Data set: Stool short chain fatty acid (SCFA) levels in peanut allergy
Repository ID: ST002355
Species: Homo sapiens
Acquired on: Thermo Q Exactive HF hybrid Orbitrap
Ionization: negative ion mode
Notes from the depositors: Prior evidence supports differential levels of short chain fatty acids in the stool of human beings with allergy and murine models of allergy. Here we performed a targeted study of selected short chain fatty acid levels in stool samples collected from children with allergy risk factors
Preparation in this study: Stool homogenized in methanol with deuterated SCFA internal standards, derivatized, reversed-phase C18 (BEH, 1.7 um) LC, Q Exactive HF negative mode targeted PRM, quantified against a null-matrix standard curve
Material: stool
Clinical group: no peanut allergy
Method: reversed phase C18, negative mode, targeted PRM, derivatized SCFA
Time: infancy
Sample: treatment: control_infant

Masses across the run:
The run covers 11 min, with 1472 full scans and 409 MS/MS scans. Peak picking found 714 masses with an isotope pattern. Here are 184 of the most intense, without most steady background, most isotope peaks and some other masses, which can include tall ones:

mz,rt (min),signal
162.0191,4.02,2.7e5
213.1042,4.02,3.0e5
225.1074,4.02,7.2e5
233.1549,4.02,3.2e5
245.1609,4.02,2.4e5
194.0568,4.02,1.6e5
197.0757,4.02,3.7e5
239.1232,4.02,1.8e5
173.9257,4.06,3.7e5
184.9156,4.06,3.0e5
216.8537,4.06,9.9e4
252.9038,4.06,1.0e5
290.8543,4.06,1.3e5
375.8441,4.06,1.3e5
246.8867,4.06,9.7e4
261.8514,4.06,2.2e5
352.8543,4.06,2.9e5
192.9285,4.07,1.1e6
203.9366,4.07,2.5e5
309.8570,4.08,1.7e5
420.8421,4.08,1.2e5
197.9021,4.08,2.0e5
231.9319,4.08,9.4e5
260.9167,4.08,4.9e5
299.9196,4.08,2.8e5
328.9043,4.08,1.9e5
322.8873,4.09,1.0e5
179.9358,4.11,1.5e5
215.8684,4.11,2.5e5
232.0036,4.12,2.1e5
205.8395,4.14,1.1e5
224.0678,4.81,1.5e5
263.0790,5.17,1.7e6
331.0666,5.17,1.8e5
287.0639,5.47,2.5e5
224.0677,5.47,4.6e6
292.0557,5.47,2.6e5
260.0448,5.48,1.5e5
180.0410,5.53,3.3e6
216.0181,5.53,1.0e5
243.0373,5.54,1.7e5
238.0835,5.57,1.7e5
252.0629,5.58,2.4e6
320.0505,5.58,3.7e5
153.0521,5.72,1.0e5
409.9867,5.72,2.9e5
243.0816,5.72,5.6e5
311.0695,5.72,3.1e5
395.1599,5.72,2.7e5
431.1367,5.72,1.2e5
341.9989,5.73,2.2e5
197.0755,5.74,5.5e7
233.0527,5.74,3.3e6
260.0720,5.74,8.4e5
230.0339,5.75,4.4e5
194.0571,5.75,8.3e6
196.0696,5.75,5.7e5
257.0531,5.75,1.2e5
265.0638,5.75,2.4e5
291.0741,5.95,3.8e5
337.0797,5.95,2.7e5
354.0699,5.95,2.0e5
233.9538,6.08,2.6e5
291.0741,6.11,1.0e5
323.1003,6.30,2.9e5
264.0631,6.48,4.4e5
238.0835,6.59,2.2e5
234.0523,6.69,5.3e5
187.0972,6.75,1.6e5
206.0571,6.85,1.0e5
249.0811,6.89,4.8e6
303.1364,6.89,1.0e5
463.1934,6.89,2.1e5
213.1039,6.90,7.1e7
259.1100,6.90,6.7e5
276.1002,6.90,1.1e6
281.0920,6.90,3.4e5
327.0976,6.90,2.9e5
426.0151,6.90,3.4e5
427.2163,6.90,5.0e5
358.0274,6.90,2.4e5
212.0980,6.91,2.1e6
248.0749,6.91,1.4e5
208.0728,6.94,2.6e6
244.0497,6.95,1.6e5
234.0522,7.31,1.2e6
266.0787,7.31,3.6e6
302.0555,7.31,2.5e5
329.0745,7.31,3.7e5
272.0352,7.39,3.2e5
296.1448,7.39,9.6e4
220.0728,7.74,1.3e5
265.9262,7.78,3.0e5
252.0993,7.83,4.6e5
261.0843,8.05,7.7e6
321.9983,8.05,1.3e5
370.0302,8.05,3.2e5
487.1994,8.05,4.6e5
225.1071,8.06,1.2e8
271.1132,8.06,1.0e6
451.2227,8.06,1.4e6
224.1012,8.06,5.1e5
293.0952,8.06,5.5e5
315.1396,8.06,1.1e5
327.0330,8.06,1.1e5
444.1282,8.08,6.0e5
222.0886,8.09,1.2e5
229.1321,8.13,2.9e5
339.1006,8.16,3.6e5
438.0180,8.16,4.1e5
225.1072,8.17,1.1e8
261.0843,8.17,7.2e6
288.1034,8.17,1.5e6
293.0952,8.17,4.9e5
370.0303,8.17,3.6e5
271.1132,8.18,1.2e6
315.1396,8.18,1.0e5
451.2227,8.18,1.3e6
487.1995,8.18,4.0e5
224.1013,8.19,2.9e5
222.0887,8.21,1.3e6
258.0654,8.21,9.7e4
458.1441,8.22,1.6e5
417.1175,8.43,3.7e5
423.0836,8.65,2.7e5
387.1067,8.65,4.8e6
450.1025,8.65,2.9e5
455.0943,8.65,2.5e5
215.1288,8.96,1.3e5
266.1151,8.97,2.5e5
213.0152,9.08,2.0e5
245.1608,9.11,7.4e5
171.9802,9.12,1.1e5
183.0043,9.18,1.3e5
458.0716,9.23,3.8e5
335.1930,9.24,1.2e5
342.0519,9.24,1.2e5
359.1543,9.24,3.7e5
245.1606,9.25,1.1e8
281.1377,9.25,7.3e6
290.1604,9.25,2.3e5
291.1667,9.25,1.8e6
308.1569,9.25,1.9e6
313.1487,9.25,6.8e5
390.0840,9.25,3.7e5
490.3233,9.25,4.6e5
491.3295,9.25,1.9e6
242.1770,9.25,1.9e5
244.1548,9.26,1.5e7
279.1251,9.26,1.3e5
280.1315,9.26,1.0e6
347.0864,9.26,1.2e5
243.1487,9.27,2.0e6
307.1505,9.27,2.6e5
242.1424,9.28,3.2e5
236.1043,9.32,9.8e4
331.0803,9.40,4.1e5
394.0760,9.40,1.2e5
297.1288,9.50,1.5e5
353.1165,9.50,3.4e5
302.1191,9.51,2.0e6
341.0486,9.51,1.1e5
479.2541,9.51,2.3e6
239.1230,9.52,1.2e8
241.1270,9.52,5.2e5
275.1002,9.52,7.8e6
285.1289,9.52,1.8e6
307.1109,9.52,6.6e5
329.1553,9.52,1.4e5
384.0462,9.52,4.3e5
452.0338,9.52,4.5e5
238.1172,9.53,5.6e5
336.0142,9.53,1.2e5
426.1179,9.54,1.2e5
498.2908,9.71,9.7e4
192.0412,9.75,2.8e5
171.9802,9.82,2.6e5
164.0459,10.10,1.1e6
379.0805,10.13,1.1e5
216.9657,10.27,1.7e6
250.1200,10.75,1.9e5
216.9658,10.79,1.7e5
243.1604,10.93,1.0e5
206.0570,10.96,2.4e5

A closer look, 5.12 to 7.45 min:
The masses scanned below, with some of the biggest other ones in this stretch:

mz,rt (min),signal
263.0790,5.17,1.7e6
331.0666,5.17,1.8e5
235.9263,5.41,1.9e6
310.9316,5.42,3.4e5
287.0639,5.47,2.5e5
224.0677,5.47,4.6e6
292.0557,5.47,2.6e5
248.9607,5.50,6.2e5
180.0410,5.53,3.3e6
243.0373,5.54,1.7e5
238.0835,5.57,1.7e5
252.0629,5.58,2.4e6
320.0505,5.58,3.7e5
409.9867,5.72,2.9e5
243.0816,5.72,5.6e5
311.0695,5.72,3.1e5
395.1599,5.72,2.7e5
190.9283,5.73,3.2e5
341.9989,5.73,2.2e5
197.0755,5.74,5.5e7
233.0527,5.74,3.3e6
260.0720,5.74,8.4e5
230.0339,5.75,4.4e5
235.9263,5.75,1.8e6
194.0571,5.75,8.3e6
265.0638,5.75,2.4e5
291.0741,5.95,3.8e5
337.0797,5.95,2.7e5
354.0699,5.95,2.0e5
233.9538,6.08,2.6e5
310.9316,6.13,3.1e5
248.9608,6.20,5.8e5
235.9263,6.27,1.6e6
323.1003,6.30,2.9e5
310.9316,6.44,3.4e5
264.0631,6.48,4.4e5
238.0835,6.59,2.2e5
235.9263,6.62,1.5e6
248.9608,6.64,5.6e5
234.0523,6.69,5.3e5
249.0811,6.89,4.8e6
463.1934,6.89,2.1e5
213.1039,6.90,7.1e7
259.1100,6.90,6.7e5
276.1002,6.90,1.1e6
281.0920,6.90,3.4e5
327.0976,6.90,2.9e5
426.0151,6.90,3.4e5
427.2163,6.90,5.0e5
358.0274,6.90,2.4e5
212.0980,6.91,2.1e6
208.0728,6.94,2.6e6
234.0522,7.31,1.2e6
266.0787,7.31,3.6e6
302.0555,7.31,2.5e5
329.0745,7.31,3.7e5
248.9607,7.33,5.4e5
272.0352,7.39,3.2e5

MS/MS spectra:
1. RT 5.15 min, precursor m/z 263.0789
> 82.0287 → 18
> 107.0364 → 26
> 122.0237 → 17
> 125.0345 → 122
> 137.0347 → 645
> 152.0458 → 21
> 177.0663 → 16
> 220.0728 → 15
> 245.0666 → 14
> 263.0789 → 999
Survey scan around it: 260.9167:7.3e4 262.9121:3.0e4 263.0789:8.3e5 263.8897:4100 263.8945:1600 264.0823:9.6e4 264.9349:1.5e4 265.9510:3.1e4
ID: Likely formula C11H12N4O4 ([M-H]-, ion C11H11N4O4-).
Ranked candidates for C11H12N4O4 [M-H]-:
- N'-(4-nitrophenyl)-5-oxopyrrolidine-2-carbohydrazide, O=C1CCC(C(=O)NNc2ccc([N+](=O)[O-])cc2)N1: 0.38
- none of these: 0.62
Fragment ions:
- 107.0364: C4H3N4-
- 125.0345: C5H5N2O2-
- 137.0347: C6H5N2O2-
- 263.0789: precursor

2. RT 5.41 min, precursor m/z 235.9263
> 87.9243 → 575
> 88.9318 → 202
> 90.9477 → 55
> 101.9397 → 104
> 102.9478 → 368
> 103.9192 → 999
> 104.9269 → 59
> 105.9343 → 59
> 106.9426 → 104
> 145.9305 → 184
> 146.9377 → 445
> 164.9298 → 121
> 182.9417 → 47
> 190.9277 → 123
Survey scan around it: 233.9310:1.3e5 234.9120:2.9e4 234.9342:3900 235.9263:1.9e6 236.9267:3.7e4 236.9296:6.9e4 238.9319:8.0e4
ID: Likely inorganic or metal-containing ion.

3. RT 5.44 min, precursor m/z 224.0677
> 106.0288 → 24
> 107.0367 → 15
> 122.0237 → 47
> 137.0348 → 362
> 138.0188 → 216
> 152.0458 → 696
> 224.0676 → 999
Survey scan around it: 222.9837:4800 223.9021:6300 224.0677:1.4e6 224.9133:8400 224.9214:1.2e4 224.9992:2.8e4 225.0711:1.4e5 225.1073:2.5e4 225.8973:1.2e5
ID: [M-H]- of C9H11N3O4, probably 2-hydroxy-N'-(4-nitrophenyl)propanehydrazide, CC(O)C(=O)NNc1ccc([N+](=O)[O-])cc1.
Ranked candidates for C9H11N3O4 [M-H]-:
- 2-hydroxy-N'-(4-nitrophenyl)propanehydrazide, CC(O)C(=O)NNc1ccc([N+](=O)[O-])cc1: 0.72
- none of these: 0.28
Fragment ions:
- 122.0237: C6H4NO2- (*c1ccc([N+](=O)[O-])cc1)
- 137.0348: C6H5N2O2- (*Nc1ccc([N+](=O)[O-])cc1)
- 138.0188: C6H4NO3- loss of C3H6N2O
- 152.0458: C6H6N3O2- (*NNc1ccc([N+](=O)[O-])cc1)
- 224.0676: precursor

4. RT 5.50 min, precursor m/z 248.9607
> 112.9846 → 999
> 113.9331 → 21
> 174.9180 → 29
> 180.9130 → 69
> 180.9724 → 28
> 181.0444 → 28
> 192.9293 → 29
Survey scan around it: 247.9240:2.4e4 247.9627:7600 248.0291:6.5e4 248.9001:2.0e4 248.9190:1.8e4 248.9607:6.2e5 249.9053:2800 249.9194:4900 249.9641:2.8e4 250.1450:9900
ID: Likely salt cluster ion: C4H4O8Na3-. This scan alone may not settle the call.

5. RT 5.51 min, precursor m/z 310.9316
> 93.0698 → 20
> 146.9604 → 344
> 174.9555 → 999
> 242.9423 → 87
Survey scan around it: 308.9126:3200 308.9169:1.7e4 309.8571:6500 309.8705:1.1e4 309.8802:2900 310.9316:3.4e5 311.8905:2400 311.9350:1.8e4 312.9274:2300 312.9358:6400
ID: Likely inorganic or metal-containing ion.

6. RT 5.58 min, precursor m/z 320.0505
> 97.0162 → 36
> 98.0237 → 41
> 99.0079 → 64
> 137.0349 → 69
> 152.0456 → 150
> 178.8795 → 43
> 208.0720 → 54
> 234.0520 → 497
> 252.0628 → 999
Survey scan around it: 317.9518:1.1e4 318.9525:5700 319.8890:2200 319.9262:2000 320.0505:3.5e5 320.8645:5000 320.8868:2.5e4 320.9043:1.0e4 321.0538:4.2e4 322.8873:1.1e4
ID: Tentative composition C11H11N3NaO7-. This ion alone may not settle the call.

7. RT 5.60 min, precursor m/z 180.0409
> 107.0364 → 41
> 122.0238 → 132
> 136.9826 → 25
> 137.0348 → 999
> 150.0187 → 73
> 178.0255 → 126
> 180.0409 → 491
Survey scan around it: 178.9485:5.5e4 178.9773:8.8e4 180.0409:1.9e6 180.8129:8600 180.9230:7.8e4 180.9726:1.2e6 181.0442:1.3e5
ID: Likely formula C7H7N3O3 ([M-H]-, ion C7H6N3O3-).
Ranked candidates for C7H7N3O3 [M-H]-:
- N-(4-nitroanilino)formamide, O=CNNc1ccc([N+](=O)[O-])cc1: 0.23
- 2-hydrazinyl-5-nitrobenzaldehyde, NNc1ccc([N+](=O)[O-])cc1C=O: 0.05
- none of these: 0.72
Fragment ions:
- 122.0238: C6H4NO2- loss of CH2N2O
- 137.0348: C6H5N2O2- loss of HNCO
- 180.0409: precursor

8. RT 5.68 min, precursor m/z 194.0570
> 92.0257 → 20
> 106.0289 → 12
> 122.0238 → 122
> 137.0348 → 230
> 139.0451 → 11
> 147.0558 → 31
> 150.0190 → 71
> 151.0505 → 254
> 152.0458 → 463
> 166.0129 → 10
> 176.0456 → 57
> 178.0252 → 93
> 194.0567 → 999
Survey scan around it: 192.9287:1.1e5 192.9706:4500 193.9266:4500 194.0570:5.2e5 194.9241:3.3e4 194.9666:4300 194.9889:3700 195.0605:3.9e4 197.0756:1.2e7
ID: [M-H]- of C8H9N3O3; a weak lead is N'-(4-nitrophenyl)acetohydrazide, CC(=O)NNc1ccc([N+](=O)[O-])cc1 or something close to it.
Ranked candidates for C8H9N3O3 [M-H]-:
- N'-(4-nitrophenyl)acetohydrazide, CC(=O)NNc1ccc([N+](=O)[O-])cc1: 0.33
- none of these: 0.67
Fragment ions:
- 92.0257: C4H2N3-
- 122.0238: C6H4NO2- loss of C2H4N2O
- 137.0348: C6H5N2O2- loss of C2H3NO
- 150.0190: C7H4NO3- loss of CH4N2
- 151.0505: C7H7N2O2- loss of HNCO
- 152.0458: C6H6N3O2- loss of C2H2O
- 176.0456: C8H6N3O2- loss of H2O
- 178.0252: C7H4N3O3- loss of CH4
- 194.0567: precursor

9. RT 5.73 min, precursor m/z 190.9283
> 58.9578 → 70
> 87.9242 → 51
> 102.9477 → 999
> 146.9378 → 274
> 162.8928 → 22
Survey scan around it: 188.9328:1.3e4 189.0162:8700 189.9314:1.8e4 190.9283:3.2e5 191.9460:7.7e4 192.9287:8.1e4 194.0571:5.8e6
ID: Likely inorganic or metal-containing ion.

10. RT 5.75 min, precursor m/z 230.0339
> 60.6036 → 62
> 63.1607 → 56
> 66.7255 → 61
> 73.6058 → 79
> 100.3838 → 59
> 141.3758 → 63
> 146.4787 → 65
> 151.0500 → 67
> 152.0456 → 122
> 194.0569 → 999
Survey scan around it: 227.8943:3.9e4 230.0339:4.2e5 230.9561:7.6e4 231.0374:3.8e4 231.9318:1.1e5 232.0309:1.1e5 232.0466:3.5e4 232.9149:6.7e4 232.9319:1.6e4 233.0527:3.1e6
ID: Comes out with scan 8, and the two masses fit one molecule, C8H9N3O3, as [M-H]- there and [M+Cl]- here. [M+Cl]- of C8H9N3O3; best candidate, uncertain: N'-(4-nitrophenyl)acetohydrazide, CC(=O)NNc1ccc([N+](=O)[O-])cc1.
Ranked candidates for C8H9N3O3 [M+Cl]-:
- N'-(4-nitrophenyl)acetohydrazide, CC(=O)NNc1ccc([N+](=O)[O-])cc1: 0.54
- none of these: 0.46
Fragment ions:
- 151.0500: C7H7N2O2- loss of CH2ClNO
- 152.0456: C6H6N3O2- loss of C2H3ClO
- 194.0569: C8H8N3O3- loss of HCl

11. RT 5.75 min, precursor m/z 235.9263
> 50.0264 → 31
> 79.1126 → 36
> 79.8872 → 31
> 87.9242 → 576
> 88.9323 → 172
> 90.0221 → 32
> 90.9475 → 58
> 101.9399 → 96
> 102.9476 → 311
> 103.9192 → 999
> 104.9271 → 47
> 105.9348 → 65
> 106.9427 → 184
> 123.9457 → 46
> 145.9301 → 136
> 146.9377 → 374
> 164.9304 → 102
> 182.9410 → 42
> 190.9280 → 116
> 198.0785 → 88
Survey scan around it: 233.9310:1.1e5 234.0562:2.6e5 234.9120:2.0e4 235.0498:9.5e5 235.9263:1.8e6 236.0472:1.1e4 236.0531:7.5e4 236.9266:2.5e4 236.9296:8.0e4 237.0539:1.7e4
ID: Likely inorganic or metal-containing ion.

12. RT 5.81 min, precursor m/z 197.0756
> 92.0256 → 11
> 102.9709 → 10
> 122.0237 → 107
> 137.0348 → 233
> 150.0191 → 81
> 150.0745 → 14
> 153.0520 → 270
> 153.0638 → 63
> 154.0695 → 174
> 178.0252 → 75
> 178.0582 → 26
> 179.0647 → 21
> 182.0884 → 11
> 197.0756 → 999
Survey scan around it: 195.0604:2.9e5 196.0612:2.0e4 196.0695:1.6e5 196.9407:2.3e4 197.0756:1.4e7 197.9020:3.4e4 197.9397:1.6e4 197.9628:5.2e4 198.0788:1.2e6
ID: Losses from the precursor: HNCO to 154.0695.

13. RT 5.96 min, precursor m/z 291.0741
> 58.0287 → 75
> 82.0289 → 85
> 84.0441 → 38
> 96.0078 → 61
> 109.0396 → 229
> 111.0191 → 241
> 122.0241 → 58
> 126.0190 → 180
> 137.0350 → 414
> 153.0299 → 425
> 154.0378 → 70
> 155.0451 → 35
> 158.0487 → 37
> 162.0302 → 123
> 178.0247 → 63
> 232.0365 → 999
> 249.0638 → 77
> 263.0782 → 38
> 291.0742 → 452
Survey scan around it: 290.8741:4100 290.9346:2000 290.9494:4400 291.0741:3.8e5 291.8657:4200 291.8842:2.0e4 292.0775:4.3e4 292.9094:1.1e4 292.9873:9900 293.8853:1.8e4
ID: Losses from the precursor: C5H7NO3 to 162.0302.

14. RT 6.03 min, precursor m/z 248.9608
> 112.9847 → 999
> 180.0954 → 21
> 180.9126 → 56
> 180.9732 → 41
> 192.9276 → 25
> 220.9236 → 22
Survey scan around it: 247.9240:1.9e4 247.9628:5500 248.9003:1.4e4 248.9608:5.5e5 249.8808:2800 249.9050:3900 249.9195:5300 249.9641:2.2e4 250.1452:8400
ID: Likely inorganic or metal-containing ion. This scan alone may not settle the call.

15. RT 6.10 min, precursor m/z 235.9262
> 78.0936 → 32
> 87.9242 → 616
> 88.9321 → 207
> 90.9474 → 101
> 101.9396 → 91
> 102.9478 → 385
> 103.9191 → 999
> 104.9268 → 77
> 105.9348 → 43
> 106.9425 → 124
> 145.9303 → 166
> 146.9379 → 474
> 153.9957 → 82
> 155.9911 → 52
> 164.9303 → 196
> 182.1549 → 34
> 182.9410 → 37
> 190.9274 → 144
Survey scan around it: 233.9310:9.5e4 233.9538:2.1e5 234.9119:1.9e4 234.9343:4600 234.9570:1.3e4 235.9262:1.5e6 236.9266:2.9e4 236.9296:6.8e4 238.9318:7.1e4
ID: Likely inorganic or metal-containing ion.

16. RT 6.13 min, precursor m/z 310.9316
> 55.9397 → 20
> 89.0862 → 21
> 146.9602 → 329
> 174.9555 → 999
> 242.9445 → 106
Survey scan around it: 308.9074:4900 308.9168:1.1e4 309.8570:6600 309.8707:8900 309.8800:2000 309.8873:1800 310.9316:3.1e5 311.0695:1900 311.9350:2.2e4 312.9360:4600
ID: Likely inorganic or metal-containing ion.

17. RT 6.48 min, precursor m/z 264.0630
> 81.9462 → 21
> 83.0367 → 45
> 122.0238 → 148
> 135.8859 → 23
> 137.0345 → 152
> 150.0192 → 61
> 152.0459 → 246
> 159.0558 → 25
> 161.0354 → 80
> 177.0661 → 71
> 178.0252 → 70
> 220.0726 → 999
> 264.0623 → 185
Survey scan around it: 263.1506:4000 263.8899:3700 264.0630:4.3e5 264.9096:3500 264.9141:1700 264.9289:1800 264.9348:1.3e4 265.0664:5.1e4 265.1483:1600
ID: Likely formula C11H11N3O5 ([M-H]-, ion C11H10N3O5-).
Fragment ions:
- 122.0238: C6H4NO2-
- 137.0345: C6H5N2O2-
- 150.0192: C7H4NO3-
- 152.0459: C6H6N3O2-
- 161.0354: C8H5N2O2-
- 177.0661: C9H9N2O2- loss of C2HNO3
- 178.0252: C7H4N3O3- loss of C4H6O2
- 220.0726: C10H10N3O3- loss of CO2
- 264.0623: precursor

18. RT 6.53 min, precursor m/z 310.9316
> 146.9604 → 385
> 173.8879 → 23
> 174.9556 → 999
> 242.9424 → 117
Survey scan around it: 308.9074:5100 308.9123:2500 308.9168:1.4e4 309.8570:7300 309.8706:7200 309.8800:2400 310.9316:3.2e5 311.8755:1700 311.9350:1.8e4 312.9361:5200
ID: Likely inorganic or metal-containing ion.

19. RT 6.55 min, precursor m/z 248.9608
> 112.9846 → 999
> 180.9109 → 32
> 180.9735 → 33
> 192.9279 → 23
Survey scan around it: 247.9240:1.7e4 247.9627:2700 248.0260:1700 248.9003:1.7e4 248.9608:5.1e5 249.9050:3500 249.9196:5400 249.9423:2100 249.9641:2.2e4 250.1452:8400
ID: Likely salt cluster ion: C4H4O8Na3-. This scan alone may not settle the call.

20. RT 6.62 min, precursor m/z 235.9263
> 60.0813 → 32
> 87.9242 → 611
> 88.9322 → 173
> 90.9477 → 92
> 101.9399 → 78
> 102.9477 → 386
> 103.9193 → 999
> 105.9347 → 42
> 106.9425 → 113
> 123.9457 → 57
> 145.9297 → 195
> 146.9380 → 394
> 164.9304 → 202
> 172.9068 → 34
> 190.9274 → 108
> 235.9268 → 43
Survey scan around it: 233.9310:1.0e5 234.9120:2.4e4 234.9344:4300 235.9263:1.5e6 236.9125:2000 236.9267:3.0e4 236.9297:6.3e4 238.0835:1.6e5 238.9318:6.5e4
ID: Likely inorganic or metal-containing ion.

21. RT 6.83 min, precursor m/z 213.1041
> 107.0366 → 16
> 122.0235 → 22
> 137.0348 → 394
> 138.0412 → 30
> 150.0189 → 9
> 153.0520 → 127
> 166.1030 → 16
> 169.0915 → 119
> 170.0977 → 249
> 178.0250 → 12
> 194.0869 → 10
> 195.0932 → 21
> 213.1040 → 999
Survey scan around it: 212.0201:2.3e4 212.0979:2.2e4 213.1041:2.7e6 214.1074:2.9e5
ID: Losses from the precursor: HNCO to 170.0977.

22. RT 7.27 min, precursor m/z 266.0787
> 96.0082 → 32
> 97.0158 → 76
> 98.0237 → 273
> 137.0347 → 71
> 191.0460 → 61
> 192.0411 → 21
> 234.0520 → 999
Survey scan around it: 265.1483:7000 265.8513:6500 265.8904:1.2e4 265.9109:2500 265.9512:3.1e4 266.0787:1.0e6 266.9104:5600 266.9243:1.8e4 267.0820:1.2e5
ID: Losses from the precursor: CH4O to 234.0520.

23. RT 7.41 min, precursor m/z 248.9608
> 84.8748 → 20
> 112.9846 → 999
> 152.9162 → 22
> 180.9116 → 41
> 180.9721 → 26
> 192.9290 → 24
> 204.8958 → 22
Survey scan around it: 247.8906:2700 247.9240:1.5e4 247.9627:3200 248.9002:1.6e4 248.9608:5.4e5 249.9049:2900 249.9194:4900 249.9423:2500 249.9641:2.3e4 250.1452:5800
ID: Likely salt cluster ion: C4H4O8Na3-. This scan alone may not settle the call.

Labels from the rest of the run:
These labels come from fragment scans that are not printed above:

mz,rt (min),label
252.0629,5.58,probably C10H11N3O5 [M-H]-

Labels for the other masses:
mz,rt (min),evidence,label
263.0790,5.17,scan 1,probably C11H12N4O4 [M-H]-
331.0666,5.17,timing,probably [M-H+HCOONa]- of the molecule that gives 263.0790 (C11H12N4O4)
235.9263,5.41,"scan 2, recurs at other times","probably an inorganic or metal-containing ion (perhaps background, or a peak's tail)"
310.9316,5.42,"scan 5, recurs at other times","probably an inorganic or metal-containing ion (perhaps background, or a peak's tail)"
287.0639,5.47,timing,probably [M+NO3]- of the molecule that gives 224.0677 (likely 2-hydroxy-N'-(4-nitrophenyl)propanehydrazide)
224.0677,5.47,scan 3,"likely 2-hydroxy-N'-(4-nitrophenyl)propanehydrazide, C9H11N3O4 [M-H]-"
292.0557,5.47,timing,probably [M-H+HCOONa]- of the molecule that gives 224.0677 (likely 2-hydroxy-N'-(4-nitrophenyl)propanehydrazide)
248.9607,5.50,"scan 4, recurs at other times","probably a salt cluster ion (perhaps background, or a peak's tail)"
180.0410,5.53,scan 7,probably C7H7N3O3 [M-H]-
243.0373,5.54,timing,probably [M+NO3]- of the molecule that gives 180.0410 (C7H7N3O3)
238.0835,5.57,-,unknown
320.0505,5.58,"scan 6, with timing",probably [M-H+HCOONa]- of the molecule that gives 252.0629 (C10H11N3O5)
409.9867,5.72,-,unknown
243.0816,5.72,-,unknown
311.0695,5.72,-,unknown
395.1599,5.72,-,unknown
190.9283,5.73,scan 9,probably an inorganic or metal-containing ion
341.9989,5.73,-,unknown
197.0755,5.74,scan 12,unknown
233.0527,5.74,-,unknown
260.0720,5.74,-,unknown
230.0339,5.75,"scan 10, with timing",probably [M+Cl]- of the molecule that gives 194.0571 (tentatively N'-(4-nitrophenyl)acetohydrazide or an isomer)
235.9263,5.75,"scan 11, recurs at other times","probably an inorganic or metal-containing ion (perhaps background, or a peak's tail)"
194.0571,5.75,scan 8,"tentatively N'-(4-nitrophenyl)acetohydrazide or an isomer, C8H9N3O3 [M-H]-"
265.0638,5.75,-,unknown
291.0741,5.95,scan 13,unknown
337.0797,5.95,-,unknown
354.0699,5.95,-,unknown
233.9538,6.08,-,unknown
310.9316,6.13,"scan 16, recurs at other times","probably an inorganic or metal-containing ion (perhaps background, or a peak's tail)"
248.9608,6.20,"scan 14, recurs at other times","probably an inorganic or metal-containing ion (perhaps background, or a peak's tail)"
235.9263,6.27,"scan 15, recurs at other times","probably an inorganic or metal-containing ion (perhaps background, or a peak's tail)"
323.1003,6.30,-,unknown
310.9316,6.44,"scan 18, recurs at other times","probably an inorganic or metal-containing ion (perhaps background, or a peak's tail)"
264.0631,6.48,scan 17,probably C11H11N3O5 [M-H]-
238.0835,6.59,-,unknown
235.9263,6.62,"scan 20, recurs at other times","probably an inorganic or metal-containing ion (perhaps background, or a peak's tail)"
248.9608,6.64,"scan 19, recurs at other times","probably a salt cluster ion (perhaps background, or a peak's tail)"
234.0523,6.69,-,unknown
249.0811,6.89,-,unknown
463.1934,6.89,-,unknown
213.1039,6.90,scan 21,unknown
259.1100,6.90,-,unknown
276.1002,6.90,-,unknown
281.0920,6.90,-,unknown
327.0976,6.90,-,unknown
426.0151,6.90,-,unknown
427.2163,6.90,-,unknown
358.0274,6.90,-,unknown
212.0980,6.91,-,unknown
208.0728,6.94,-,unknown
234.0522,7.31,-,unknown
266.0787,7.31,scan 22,unknown
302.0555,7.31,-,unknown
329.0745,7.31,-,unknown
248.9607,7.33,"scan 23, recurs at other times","probably a salt cluster ion (perhaps background, or a peak's tail)"
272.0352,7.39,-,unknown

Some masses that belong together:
- At 5.17 min, 2 masses probably come from one molecule, C11H12N4O4: 263.0790 [M-H]- and 331.0666 [M-H+HCOONa]-.
- At 5.47 min, 3 masses probably come from one molecule, likely 2-hydroxy-N'-(4-nitrophenyl)propanehydrazide (C9H11N3O4): 224.0677 [M-H]-, 287.0639 [M+NO3]- and 292.0557 [M-H+HCOONa]-.
- At 5.53 min, 2 masses probably come from one molecule, C7H7N3O3: 180.0410 [M-H]- and 243.0373 [M+NO3]-.
- At 5.58 min, 2 masses probably come from one molecule, C10H11N3O5: 252.0629 [M-H]- and 320.0505 [M-H+HCOONa]-.
- At 5.75 min, 2 masses probably come from one molecule, tentatively N'-(4-nitrophenyl)acetohydrazide or an isomer (C8H9N3O3): 194.0571 [M-H]- and 230.0339 [M+Cl]-.